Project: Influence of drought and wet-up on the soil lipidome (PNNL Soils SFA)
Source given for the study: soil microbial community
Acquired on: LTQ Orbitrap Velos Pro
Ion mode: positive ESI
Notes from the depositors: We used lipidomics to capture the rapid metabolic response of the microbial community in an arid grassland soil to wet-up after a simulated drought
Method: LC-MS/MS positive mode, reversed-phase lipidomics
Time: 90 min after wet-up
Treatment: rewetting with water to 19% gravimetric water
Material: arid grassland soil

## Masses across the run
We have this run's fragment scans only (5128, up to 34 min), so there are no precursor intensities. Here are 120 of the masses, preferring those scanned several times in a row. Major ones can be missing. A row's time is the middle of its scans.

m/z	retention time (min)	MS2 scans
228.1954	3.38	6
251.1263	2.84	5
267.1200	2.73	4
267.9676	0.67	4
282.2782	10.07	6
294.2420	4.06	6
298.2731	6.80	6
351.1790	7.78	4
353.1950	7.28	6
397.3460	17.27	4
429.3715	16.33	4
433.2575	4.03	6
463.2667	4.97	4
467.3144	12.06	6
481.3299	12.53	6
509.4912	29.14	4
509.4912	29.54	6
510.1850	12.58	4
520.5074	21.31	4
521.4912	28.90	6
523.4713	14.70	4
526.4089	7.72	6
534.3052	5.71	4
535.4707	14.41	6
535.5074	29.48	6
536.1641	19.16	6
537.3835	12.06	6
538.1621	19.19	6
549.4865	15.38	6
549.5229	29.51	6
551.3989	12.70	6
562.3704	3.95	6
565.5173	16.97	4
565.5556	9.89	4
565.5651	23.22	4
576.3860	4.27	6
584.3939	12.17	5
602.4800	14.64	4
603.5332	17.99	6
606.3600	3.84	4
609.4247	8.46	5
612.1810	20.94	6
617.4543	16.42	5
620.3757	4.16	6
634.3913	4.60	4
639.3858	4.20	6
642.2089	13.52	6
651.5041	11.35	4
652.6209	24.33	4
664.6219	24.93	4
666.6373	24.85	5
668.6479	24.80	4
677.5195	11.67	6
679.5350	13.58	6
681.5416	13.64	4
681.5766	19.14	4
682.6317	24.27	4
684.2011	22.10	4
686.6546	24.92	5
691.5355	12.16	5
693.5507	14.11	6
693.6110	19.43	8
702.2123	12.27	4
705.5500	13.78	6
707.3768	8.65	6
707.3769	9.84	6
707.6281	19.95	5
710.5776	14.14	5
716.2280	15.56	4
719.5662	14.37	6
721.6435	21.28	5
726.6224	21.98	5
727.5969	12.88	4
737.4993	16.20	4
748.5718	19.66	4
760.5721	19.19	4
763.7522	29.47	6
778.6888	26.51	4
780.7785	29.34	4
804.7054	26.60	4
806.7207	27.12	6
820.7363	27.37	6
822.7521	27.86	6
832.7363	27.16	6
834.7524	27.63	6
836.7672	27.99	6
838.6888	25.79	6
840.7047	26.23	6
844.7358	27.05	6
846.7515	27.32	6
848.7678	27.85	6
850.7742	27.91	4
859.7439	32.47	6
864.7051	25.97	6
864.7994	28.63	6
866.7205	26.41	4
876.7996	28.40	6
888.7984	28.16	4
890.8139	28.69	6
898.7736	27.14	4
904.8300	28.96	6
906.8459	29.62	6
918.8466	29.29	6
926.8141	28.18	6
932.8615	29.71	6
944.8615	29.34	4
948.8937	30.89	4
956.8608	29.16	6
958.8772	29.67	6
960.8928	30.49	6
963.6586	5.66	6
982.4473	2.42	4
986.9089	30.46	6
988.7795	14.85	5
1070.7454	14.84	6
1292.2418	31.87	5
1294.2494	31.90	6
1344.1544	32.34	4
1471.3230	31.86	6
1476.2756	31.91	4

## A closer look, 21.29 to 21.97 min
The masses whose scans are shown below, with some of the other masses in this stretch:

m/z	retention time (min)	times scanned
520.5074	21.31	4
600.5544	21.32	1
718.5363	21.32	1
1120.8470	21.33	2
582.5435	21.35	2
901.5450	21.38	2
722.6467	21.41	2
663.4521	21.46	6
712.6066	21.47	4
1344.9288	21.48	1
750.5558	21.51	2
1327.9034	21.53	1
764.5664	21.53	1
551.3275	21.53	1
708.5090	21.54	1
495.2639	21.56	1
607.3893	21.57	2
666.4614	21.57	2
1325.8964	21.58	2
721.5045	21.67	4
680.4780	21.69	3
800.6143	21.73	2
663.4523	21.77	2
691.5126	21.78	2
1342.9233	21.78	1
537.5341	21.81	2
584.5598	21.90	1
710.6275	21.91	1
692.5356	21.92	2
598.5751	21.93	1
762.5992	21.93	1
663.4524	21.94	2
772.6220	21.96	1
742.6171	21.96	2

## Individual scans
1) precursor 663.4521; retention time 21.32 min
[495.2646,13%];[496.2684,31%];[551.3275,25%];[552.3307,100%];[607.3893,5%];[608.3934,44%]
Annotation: Ion C42H64O4P+, likely [M+H]+ of C42H63O4P; structure open. Much of the strong signal is not assigned to this ion.

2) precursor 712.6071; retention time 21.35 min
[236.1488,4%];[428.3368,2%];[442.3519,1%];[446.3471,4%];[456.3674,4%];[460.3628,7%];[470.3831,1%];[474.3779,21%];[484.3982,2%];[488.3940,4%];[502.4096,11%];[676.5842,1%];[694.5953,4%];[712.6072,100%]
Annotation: DGTS or DGTA betaine lipid; DGTS 32:0; C42H81NO7; [M+H]+.

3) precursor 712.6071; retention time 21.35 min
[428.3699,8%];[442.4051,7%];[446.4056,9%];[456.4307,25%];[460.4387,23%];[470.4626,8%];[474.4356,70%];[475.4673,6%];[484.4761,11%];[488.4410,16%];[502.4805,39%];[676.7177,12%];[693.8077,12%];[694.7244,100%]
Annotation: Ion formula C42H82NO7+; adduct and structure open. This scan alone may not settle the call.

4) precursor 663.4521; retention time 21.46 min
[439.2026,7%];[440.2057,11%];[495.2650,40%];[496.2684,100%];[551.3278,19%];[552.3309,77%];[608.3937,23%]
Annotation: Ion formula C42H64O4P+; adduct and structure open.

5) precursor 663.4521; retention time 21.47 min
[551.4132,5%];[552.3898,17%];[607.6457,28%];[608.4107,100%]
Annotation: Likely Tris(2,4-di-tert-butylphenyl)phosphate, CC(C)(C)c1ccc(OP(=O)(Oc2ccc(C(C)(C)C)cc2C(C)(C)C)Oc2ccc(C(C)(C)C)cc2C(C)(C)C)c(C(C)(C)C)c1 (C42H63O4P, [M+H]+). (p = 0.78). Class: Organic phosphoric acids and derivatives. This scan alone may not settle the call.
Candidates for C42H63O4P [M+H]+, with the chance of each:
  Tris(2,4-di-tert-butylphenyl)phosphate, CC(C)(C)c1ccc(OP(=O)(Oc2ccc(C(C)(C)C)cc2C(C)(C)C)Oc2ccc(C(C)(C)C)cc2C(C)(C)C)c(C(C)(C)C)c1 (78%)
  something else (22%)

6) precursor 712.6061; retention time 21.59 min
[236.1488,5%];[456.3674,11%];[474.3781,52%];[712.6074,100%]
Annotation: Level 3: DGTS 32:0 | C42H81NO7 | [M+H]+.

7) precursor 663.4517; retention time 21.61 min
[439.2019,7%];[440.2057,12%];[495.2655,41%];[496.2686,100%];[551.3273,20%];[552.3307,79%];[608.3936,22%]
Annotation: Ion formula C42H64O4P+; adduct and structure open. Much of the strong signal is not assigned to this ion.

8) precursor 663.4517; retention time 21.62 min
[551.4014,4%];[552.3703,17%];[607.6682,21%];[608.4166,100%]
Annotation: Ion formula C42H64O4P+; adduct and structure open. This scan alone may not settle the call.

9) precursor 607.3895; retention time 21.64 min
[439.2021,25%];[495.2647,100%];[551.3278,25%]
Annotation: Losses from the precursor: C4H8 to 551.3278. Ion C38H56O4P+, likely [M+H]+ of C38H55O4P; structure open. (p = 0.88). Class: Organic phosphoric acids and derivatives.
Candidates for C38H55O4P [M+H]+, with the chance of each:
  CC(C)(C)c1ccc(OP(=O)(Oc2ccc(C(C)(C)C)cc2C(C)(C)C)Oc2ccc(C(C)(C)C)cc2C(C)(C)C)cc1 (in silico) (16%)
  (2-tert-butylphenyl) bis(2,4-ditert-butylphenyl) phosphate, CC(C)(C)c1ccc(OP(=O)(Oc2ccccc2C(C)(C)C)Oc2ccc(C(C)(C)C)cc2C(C)(C)C)c(C(C)(C)C)c1 (4%)
  something else (80%)

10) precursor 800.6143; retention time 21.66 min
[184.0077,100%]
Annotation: Ion formula probably C45H87NO8P+.

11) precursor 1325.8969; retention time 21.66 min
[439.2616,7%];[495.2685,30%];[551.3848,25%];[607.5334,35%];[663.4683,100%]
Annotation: Ion formula C84H127O8P2+; adduct and structure open. Another ion of the same compound would help confirm this. Much of the strong signal is not assigned to this ion.

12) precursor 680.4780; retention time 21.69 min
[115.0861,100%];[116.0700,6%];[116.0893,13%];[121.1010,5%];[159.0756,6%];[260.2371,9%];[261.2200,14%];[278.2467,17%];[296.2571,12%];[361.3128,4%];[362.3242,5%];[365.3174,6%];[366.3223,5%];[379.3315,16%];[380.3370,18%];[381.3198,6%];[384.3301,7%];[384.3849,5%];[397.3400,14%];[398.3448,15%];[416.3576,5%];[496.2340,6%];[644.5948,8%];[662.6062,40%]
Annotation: Small ions: 159.0756 C6H11N2O3+, 116.0700 C5H10NO2+, 115.0861 C5H11N2O+.

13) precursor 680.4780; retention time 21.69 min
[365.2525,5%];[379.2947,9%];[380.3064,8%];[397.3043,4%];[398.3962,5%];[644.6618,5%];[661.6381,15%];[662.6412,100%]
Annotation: Ion formula probably C42H67NO4P+. Another ion of the same compound would help confirm this. Much of the strong signal is not assigned to this ion.

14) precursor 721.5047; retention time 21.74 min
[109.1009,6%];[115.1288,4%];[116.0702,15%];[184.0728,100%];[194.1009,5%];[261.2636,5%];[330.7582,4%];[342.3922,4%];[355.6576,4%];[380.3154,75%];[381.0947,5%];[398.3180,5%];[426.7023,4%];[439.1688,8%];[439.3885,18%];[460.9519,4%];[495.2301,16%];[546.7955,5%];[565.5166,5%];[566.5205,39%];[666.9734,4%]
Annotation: Small ions: 116.0702 C5H10NO2+, 109.1009 C8H13+.

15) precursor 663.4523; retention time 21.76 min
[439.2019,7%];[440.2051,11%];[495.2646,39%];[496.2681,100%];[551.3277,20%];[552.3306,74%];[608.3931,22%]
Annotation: Ion formula C42H64O4P+; adduct and structure open. Much of the strong signal is not assigned to this ion.

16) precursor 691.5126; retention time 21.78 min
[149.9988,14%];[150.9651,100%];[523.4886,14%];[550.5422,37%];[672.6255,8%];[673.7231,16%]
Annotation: Likely inorganic or metal-containing ion. (p = 0.65)

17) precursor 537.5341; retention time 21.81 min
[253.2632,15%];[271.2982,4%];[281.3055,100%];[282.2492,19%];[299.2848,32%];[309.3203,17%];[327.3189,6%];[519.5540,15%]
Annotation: Tentatively N-[2-(hexadecanoylamino)ethyl]hexadecanamide, CCCCCCCCCCCCCCCC(=O)NCCNC(=O)CCCCCCCCCCCCCCC or a related isomer (C34H68N2O2, [M+H]+). (p = 0.52) Class: Fatty Acyls. This scan alone may not settle the call.

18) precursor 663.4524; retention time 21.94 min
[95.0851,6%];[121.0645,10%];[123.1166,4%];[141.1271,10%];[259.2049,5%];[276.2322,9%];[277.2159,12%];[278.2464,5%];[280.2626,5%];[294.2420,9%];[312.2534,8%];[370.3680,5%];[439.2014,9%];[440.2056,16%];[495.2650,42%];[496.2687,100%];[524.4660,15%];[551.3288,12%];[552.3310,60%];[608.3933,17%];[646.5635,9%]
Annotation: Ion formula C42H64O4P+; adduct and structure open.

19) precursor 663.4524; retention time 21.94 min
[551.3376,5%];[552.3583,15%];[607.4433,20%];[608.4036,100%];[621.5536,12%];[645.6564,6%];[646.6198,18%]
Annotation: Ion formula probably C42H64O4P+. This scan alone may not settle the call.

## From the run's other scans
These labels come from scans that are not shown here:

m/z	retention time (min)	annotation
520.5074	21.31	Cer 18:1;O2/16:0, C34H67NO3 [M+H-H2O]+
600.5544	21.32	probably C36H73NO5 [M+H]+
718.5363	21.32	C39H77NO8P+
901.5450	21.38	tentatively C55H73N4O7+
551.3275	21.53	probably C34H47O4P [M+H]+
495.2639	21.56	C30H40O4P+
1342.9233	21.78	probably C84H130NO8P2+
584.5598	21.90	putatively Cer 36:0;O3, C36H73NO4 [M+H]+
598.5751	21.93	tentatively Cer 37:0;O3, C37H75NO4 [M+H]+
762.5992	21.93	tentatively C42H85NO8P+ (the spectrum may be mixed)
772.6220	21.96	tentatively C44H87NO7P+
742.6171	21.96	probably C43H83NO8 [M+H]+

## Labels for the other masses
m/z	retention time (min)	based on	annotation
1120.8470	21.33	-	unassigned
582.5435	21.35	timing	probably [M+H-H2O]+ of the molecule that gives 600.5544 (C36H73NO5)
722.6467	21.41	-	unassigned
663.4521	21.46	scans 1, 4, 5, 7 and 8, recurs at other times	likely Tris(2,4-di-tert-butylphenyl)phosphate, C42H63O4P [M+H]+, usually a lab contaminant (perhaps background, or a peak's tail)
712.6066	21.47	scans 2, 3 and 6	DGTS 32:0, C42H81NO7 [M+H]+
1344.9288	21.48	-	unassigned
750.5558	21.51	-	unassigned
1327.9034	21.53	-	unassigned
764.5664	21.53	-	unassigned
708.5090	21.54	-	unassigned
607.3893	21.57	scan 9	probably C38H55O4P [M+H]+
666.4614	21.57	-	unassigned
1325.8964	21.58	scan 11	probably C84H127O8P2+ (the spectrum may be mixed)
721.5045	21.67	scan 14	unassigned
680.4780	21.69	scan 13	tentatively C42H67NO4P+ (the spectrum may be mixed)
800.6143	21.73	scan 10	tentatively C45H87NO8P+
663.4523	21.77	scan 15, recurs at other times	probably C42H64O4P+ (the spectrum may be mixed) (perhaps background, or a peak's tail)
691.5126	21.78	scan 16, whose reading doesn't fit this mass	unassigned
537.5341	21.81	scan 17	tentatively N-[2-(hexadecanoylamino)ethyl]hexadecanamide or an isomer, C34H68N2O2 [M+H]+, usually a lab contaminant
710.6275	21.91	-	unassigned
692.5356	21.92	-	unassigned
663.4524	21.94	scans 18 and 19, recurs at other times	probably C42H64O4P+ (perhaps background, or a peak's tail)

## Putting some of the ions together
- At 21.32 min, 2 masses probably come from one molecule, C36H73NO5: 600.5544 [M+H]+ and 582.5435 [M+H-H2O]+.